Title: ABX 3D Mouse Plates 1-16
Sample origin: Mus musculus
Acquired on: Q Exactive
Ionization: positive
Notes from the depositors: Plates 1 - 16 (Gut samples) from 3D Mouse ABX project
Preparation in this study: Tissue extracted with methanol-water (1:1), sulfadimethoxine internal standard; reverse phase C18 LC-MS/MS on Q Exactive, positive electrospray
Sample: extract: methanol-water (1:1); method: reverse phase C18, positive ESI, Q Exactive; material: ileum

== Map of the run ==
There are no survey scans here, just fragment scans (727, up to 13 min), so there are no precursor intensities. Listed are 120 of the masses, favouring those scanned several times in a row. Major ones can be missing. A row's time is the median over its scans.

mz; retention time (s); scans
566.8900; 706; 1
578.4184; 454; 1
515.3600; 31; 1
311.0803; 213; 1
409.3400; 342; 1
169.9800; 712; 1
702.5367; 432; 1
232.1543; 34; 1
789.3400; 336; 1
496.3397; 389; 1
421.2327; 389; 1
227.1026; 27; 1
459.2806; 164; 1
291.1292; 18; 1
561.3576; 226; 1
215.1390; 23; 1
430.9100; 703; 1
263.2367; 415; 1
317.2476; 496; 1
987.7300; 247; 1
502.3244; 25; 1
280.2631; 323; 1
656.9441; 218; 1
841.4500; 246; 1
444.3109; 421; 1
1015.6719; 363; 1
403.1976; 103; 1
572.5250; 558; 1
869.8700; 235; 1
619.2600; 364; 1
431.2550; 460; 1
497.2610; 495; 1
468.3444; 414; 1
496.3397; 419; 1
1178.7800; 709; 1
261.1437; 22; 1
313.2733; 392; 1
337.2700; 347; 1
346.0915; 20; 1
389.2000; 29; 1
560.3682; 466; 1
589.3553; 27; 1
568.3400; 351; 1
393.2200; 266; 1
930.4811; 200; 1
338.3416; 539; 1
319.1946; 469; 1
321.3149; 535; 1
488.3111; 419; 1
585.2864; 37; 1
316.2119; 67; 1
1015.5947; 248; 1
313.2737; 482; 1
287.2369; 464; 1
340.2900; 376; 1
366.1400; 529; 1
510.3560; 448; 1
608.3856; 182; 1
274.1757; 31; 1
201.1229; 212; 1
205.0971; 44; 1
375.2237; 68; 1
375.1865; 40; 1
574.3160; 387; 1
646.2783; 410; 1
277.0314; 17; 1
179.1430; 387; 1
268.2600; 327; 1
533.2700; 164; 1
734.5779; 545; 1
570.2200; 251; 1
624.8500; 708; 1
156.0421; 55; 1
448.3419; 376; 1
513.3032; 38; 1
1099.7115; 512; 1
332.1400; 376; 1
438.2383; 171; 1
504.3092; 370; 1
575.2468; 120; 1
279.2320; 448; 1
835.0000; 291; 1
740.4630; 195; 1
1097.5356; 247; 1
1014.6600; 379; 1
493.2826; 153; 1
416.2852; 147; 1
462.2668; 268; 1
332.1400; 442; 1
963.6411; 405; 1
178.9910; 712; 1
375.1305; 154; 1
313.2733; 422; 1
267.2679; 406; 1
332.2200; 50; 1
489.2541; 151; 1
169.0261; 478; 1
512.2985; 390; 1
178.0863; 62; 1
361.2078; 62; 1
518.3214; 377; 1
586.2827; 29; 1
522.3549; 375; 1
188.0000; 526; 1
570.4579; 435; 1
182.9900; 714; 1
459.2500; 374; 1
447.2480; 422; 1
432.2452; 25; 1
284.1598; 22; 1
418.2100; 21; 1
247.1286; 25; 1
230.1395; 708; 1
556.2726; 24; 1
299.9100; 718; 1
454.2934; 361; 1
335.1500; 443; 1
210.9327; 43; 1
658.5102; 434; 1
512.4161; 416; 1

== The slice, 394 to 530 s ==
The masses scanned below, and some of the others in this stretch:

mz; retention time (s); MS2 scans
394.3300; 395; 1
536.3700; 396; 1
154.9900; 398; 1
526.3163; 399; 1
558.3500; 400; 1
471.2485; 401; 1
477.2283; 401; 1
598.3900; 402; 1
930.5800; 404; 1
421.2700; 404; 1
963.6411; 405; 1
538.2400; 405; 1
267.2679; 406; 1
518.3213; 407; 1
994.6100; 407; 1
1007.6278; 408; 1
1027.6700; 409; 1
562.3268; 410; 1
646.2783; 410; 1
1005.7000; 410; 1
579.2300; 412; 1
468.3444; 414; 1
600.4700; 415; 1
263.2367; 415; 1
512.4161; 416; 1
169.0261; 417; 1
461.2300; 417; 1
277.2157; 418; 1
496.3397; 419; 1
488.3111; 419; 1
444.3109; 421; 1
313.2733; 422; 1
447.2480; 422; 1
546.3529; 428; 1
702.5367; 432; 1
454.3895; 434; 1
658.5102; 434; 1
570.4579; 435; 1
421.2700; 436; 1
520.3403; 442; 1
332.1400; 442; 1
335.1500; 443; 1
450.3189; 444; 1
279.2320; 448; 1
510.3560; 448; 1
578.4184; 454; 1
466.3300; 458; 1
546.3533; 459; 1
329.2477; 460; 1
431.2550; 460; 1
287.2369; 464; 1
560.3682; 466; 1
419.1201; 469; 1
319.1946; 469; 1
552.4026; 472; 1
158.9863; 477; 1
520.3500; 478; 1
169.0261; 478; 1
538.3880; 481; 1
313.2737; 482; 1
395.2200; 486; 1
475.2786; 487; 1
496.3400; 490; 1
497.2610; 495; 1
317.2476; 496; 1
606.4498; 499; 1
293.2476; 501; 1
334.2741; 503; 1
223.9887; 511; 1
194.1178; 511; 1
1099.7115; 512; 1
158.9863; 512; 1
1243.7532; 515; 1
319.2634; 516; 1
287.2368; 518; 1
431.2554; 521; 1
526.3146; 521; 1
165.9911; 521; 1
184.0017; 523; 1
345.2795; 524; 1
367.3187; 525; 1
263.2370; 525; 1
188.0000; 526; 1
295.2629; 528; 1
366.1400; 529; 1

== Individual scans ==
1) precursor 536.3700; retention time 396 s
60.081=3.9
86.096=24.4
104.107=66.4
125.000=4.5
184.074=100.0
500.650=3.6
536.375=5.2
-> lysophosphatidylcholine; LPC 19:1; C27H54NO7P; [M+H]+.
Peaks:
86.096: C5H12N+
104.107: C5H14NO+
125.000: C2H6O4P+
184.074: C5H15NO4P+
536.375: C27H55NO7P+ precursor

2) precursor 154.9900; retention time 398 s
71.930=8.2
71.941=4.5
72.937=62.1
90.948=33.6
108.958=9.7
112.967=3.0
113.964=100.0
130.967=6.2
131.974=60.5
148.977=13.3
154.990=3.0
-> Likely inorganic or metal-containing ion.

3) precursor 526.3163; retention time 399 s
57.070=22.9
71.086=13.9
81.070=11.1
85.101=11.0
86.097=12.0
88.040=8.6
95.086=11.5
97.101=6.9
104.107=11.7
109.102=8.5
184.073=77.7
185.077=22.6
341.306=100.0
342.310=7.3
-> A weak lead: LPS 18:0, C24H48NO9P, [M+H]+.
Peaks:
57.070: C4H9+
71.086: C5H11+
81.070: C6H9+
85.101: C6H13+
86.097: C5H12N+
88.040: C3H6NO2+
95.086: C7H11+
97.101: C7H13+
104.107: C5H14NO+
109.102: C8H13+
184.073: C5H15NO4P+
341.306: C21H41O3+

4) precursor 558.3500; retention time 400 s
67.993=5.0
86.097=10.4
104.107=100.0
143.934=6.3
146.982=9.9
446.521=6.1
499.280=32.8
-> Appears at about the same time as scan 1, and together they fit one molecule, C27H54NO7P, as [M+H]+ there and [M+Na]+ here. A weak lead: LPC 19:1, C27H54NO7P, [M+Na]+.
Peaks:
86.097: C5H12N+
104.107: C5H14NO+
146.982: C2H5NaO4P+
499.280: C24H45NaO7P+ loss of C3H9N

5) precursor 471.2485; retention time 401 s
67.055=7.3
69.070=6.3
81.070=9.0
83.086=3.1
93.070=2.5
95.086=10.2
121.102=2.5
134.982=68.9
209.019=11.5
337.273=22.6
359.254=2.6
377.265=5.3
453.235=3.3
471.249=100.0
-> Tentatively CCCCCC=CCC=CCCCCCCCC(=O)OCC(O)COP(=O)(O)OC or a related isomer (C22H41O7P, [M+Na]+).
Peaks:
67.055: C5H7+
69.070: C5H9+
81.070: C6H9+
83.086: C6H11+
95.086: C7H11+
134.982: CH5NaO4P+
209.019: C4H11NaO6P+
337.273: C21H37O3+
471.249: C22H41NaO7P+ precursor

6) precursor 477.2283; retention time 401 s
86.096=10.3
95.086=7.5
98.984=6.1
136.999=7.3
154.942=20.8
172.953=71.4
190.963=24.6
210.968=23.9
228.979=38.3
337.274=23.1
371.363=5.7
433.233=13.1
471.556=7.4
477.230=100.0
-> Low-mass fragments fit 95.086 C7H11+, 86.096 C5H12N+. Formula: undetermined. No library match.

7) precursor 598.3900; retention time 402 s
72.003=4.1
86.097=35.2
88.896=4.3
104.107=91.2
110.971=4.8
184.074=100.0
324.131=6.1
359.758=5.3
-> Tentative formulas, best first: C29H61NO7PS+, score 0.74. If right, neutral C29H60NO7PS, [M+H]+. Under C29H61NO7PS+: assigned ions: 184.074 C5H15NO4P+, 104.107 C5H14NO+, 86.097 C5H12N+. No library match.

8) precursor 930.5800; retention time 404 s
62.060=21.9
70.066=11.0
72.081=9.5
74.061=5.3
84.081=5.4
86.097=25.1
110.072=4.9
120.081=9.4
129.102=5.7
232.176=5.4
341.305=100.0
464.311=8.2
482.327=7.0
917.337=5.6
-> Low-mass fragments fit 129.102 C6H13N2O+, 120.081 C8H10N+, 86.097 C5H12N+, 84.081 C5H10N+, 74.061 C3H8NO+, 72.081 C4H10N+, 70.066 C4H8N+, 62.060 C2H8NO+. Commonly read as 86.097 (leucine or isoleucine immonium), though other structures fit. Formula: undetermined. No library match.

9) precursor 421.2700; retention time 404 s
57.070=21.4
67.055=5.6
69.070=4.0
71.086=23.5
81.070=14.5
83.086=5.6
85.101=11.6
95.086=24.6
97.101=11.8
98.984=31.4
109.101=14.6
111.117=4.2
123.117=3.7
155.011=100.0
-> Best ion formula, uncertain: C21H42O6P+. Likely class: Glycerophospholipids.
Candidates for C21H41O6P [M+H]+, with the chance of each:
CPA(18:0/0:0), CCCCCCCCCCCCCCCCCC(=O)OCC1COP(=O)(O)O1 (41%)
something else (59%)
Peaks:
57.070: C4H9+
67.055: C5H7+
69.070: C5H9+
71.086: C5H11+
81.070: C6H9+
83.086: C6H11+
85.101: C6H13+
95.086: C7H11+
97.101: C7H13+
98.984: H4O4P+
109.101: C8H13+
111.117: C8H15+
155.011: C3H8O5P+

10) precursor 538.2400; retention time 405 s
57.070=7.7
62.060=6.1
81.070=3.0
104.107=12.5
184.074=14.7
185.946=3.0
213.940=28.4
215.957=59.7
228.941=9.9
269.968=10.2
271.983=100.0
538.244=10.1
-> Low-mass fragments fit 104.107 C5H14NO+, 62.060 C2H8NO+, 57.070 C4H9+. Formula: undetermined. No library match.

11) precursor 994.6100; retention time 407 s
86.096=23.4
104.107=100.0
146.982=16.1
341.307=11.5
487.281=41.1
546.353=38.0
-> Low-mass fragments fit 104.107 C5H14NO+, 86.096 C5H12N+. Commonly read as 104.107 (choline), 86.096 (leucine or isoleucine immonium), though other structures fit. Formula: undetermined. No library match.

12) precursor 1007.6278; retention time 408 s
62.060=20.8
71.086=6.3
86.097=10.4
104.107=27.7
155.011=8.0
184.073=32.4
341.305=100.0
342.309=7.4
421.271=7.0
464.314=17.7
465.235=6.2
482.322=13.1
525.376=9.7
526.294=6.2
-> Low-mass fragments fit 104.107 C5H14NO+, 86.097 C5H12N+, 71.086 C5H11+, 62.060 C2H8NO+. Commonly read as 104.107 (choline), though other structures fit. Formula: undetermined. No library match.

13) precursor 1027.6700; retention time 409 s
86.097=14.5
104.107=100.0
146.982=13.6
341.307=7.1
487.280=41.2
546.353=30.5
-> Low-mass fragments fit 104.107 C5H14NO+, 86.097 C5H12N+. Commonly read as 104.107 (choline), though other structures fit. Formula: undetermined. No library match.

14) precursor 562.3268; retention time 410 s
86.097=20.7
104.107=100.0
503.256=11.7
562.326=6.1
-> A weak lead: LPC 18:0, C26H54NO7P, [M+K]+.
Peaks:
86.097: C5H12N+
104.107: C5H14NO+
562.326: C26H54KNO7P+ precursor

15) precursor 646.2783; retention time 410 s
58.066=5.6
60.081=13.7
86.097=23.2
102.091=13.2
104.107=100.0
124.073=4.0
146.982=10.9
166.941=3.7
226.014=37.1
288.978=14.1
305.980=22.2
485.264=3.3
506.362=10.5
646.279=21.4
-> Low-mass fragments fit 104.107 C5H14NO+, 102.091 C5H12NO+, 86.097 C5H12N+, 60.081 C3H10N+, 58.066 C3H8N+. Commonly read as 104.107 (choline), 86.097 (leucine or isoleucine immonium), though other structures fit. Formula: undetermined. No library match.

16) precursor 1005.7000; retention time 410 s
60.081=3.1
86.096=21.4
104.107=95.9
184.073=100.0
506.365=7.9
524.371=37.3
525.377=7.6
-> Low-mass fragments fit 104.107 C5H14NO+, 86.096 C5H12N+. Commonly read as 104.107 (choline), though other structures fit. Formula: undetermined. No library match.

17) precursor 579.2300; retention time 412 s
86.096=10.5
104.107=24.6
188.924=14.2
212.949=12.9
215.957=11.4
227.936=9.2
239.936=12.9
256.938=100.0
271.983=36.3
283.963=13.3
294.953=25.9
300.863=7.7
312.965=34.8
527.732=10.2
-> Low-mass fragments fit 104.107 C5H14NO+, 86.096 C5H12N+. Commonly read as 104.107 (choline), though other structures fit. Formula: undetermined. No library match.

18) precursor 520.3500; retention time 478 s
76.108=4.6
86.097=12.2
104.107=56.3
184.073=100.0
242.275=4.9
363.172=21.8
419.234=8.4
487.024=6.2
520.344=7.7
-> Low-mass fragments fit 104.107 C5H14NO+, 86.097 C5H12N+. Commonly read as 104.107 (choline), though other structures fit. Formula: undetermined. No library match.

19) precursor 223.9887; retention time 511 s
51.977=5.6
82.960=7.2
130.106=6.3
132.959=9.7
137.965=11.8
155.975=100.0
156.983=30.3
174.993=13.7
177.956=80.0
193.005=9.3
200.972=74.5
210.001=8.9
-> Likely inorganic or metal-containing ion.

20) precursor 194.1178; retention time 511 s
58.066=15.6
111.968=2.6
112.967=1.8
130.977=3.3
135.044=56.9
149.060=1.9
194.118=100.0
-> [M]+ of C11H16NO2; best candidate, uncertain: (4-carboxyphenyl)methyl-trimethylazanium, C[N+](C)(C)Cc1ccc(C(=O)O)cc1.
Candidates for C11H16NO2 [M]+, with the chance of each:
(4-carboxyphenyl)methyl-trimethylazanium, C[N+](C)(C)Cc1ccc(C(=O)O)cc1 (57%)
(3-carboxyphenyl)methyl-trimethylazanium, C[N+](C)(C)Cc1cccc(C(=O)O)c1 (6%)
something else (37%)
Peaks:
58.066: C3H8N+
135.044: C8H7O2+ loss of C3H9N
194.118: C11H16NO2+ precursor

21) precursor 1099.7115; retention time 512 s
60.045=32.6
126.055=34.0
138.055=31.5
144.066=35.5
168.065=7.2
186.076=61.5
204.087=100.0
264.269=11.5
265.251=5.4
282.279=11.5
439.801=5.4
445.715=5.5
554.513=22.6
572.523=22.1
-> Best ion formula, uncertain: C54H103N2O20+.
Peaks:
60.045: C2H6NO+
126.055: C6H8NO2+
138.055: C7H8NO2+
144.066: C6H10NO3+
168.065: C8H10NO3+
186.076: C8H12NO4+
204.087: C8H14NO5+
264.269: C18H34N+
282.279: C18H36NO+

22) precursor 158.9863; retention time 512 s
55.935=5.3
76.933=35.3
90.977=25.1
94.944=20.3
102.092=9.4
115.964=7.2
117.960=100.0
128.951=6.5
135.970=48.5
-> Likely inorganic or metal-containing ion.

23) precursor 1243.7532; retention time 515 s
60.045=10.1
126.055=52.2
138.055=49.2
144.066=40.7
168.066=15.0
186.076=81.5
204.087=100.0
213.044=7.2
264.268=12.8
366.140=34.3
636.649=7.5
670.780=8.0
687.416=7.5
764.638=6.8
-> Tentatively iGb4Cer t18:0/16:1, CCCCCCC=CCCCCCCCC(=O)NC(COC1OC(CO)C(OC2OC(CO)C(O)C(OC3OC(CO)C(O)C(OC4OC(CO)C(O)C(O)C4NC(C)=O)C3O)C2O)C(O)C1O)C(O)C(O)CCCCCCCCCCCCCC or a related isomer (C60H110N2O24, [M+H]+).
Peaks:
60.045: C2H6NO+
126.055: C6H8NO2+
138.055: C7H8NO2+
144.066: C6H10NO3+
168.066: C8H10NO3+
186.076: C8H12NO4+
204.087: C8H14NO5+
264.268: C18H34N+
366.140: C14H24NO10+

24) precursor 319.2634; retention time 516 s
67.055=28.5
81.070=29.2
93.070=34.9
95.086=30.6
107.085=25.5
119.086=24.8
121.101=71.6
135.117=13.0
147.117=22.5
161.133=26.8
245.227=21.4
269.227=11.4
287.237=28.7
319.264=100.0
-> A weak lead: FA 20:3;O methyl ester, C21H36O3, [M+H-H2O]+.
Peaks:
67.055: C5H7+
81.070: C6H9+
93.070: C7H9+
95.086: C7H11+
107.085: C8H11+
119.086: C9H11+
121.101: C9H13+
135.117: C10H15+
147.117: C11H15+
161.133: C12H17+
245.227: C18H29+ loss of C3H6O2
269.227: C20H29+
287.237: C20H31O+ loss of CH4O
319.264: C21H35O2+ precursor

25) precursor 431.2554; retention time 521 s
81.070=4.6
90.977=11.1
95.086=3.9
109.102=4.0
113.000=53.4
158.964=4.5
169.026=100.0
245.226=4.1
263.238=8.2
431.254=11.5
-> Tentative formulas, best first: C22H40O6P+, score 0.72; C27H36NaO3+, score 0.11. If right, neutral C22H39O6P, [M+H]+. Under C22H40O6P+: peaks explained: 263.238 C18H31O+, 245.226 C18H29+, 169.026 C4H10O5P+, 113.000 CH6O4P+, 81.070 C6H9+. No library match.

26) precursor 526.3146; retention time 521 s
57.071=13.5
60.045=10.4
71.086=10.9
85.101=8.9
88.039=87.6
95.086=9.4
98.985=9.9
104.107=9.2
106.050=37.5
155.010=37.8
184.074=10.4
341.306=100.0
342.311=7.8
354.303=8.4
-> A weak lead: LPS 18:0, C24H48NO9P, [M+H]+.
Peaks:
57.071: C4H9+
60.045: C2H6NO+
71.086: C5H11+
85.101: C6H13+
88.039: C3H6NO2+
95.086: C7H11+
98.985: H4O4P+
104.107: C5H14NO+
106.050: C3H8NO3+
155.010: C3H8O5P+
184.074: C5H15NO4P+
341.306: C21H41O3+

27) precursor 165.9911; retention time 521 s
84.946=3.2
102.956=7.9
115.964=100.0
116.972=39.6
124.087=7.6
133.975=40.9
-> Likely inorganic or metal-containing ion.

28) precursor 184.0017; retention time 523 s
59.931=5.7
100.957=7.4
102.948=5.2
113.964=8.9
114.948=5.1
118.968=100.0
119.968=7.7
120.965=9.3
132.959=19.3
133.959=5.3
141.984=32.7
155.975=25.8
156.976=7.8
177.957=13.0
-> Likely inorganic or metal-containing ion.

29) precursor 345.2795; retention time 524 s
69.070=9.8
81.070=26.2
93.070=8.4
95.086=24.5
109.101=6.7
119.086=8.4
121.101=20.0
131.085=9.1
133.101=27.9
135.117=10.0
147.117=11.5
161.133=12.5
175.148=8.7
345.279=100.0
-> A weak lead: FA 22:4;O methyl ester, C23H38O3, [M+H-H2O]+.
Peaks:
69.070: C5H9+
81.070: C6H9+
93.070: C7H9+
95.086: C7H11+
109.101: C8H13+
119.086: C9H11+
121.101: C9H13+
131.085: C10H11+
133.101: C10H13+
135.117: C10H15+
147.117: C11H15+
161.133: C12H17+
175.148: C13H19+
345.279: C23H37O2+ precursor

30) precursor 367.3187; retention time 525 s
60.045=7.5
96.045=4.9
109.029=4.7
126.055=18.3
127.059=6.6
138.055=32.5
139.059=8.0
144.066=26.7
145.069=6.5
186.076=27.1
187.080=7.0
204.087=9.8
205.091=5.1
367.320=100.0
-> Best ion formula, uncertain: C23H43O3+. May be an in-source fragment. Some main peaks are unassigned, so the spectrum may be mixed.

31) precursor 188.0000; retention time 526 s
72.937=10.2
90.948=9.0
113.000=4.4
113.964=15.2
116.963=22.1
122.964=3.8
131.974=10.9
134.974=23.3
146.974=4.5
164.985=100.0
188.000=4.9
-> Likely inorganic or metal-containing ion.

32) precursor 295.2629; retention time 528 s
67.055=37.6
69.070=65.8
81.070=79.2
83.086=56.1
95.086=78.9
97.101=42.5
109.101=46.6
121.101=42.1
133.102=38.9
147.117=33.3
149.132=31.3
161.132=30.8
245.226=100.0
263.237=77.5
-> A weak lead: FA 18:1;O methyl ester, C19H36O3, [M+H-H2O]+.
Peaks:
67.055: C5H7+
69.070: C5H9+
81.070: C6H9+
83.086: C6H11+
95.086: C7H11+
97.101: C7H13+
109.101: C8H13+
121.101: C9H13+
133.102: C10H13+
147.117: C11H15+
149.132: C11H17+
161.132: C12H17+
245.226: C18H29+
263.237: C18H31O+ loss of CH4O

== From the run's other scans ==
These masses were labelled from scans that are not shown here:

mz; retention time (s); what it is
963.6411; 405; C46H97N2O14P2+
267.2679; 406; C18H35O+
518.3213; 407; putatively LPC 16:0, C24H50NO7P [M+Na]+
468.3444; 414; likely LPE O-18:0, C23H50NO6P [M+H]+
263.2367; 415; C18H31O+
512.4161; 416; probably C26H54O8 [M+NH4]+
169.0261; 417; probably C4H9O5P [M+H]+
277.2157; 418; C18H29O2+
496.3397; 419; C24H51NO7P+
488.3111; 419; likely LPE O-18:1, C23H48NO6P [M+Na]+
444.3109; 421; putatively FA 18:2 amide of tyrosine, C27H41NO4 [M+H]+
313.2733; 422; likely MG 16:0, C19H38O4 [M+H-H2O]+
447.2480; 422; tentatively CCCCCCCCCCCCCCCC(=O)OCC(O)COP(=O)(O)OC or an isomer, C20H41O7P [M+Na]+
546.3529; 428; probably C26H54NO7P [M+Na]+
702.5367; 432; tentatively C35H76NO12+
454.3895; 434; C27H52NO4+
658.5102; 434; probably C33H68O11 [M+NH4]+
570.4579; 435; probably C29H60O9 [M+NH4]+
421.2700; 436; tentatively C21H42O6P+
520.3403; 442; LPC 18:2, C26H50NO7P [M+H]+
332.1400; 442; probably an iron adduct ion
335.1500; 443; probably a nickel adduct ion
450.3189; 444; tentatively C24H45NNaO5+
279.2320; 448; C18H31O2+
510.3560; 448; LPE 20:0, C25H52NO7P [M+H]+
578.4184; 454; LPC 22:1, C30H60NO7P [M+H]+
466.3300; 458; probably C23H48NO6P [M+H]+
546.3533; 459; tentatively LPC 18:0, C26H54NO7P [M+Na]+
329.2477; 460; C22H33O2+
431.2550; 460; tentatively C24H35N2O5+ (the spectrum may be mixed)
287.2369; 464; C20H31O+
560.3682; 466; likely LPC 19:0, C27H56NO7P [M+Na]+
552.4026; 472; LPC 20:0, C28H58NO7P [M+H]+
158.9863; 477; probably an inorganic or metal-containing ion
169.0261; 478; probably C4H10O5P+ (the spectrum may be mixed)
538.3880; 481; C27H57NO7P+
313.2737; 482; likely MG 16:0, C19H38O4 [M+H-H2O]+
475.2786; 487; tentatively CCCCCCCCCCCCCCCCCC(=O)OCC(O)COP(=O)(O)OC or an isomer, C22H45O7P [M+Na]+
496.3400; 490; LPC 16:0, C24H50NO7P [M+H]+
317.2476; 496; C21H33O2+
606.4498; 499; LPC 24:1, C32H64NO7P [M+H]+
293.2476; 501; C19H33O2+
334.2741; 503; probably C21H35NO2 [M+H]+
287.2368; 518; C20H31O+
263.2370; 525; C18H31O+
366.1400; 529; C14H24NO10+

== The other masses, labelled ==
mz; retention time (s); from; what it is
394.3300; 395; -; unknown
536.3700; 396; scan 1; LPC 19:1, C27H54NO7P [M+H]+
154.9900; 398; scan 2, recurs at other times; probably an inorganic or metal-containing ion (perhaps background, or a peak's tail)
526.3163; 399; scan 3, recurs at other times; tentatively LPS 18:0, C24H48NO9P [M+H]+ (perhaps background, or a peak's tail)
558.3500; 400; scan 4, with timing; probably [M+Na]+ of the molecule that gives 536.3700 (LPC 19:1)
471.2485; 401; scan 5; tentatively CCCCCC=CCC=CCCCCCCCC(=O)OCC(O)COP(=O)(O)OC or an isomer, C22H41O7P [M+Na]+
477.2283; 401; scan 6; unknown
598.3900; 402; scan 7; unknown
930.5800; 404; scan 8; unknown
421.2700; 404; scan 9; tentatively C21H42O6P+
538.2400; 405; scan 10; unknown
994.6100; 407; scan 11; unknown
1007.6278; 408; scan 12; unknown
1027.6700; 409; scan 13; unknown
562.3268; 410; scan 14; tentatively LPC 18:0, C26H54NO7P [M+K]+
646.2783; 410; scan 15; unknown
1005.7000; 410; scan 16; unknown
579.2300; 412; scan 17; unknown
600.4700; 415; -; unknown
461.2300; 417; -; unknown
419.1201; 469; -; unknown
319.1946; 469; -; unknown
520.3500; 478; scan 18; unknown
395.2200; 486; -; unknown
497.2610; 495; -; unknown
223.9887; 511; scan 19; probably an inorganic or metal-containing ion
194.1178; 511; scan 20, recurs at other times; tentatively (4-carboxyphenyl)methyl-trimethylazanium, C11H16NO2 [M]+, usually a lab contaminant (perhaps background, or a peak's tail)
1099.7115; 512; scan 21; tentatively C54H103N2O20+
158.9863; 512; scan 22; probably an inorganic or metal-containing ion
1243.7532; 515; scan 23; tentatively iGb4Cer t18:0/16:1 or an isomer, C60H110N2O24 [M+H]+
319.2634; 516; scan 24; tentatively FA 20:3;O methyl ester, C21H36O3 [M+H-H2O]+
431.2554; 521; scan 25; unknown
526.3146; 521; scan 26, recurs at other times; tentatively LPS 18:0, C24H48NO9P [M+H]+ (perhaps background, or a peak's tail)
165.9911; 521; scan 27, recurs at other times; probably an inorganic or metal-containing ion (perhaps background, or a peak's tail)
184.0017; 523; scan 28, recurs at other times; probably an inorganic or metal-containing ion (perhaps background, or a peak's tail)
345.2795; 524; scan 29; tentatively FA 22:4;O methyl ester, C23H38O3 [M+H-H2O]+
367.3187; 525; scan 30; tentatively C23H43O3+ (the spectrum may be mixed)
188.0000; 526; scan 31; probably an inorganic or metal-containing ion
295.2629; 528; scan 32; tentatively FA 18:1;O methyl ester, C19H36O3 [M+H-H2O]+

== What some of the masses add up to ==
- At 396 s, 2 masses probably come from one molecule, LPC 19:1 (C27H54NO7P): 536.3700 [M+H]+ and 558.3500 [M+Na]+.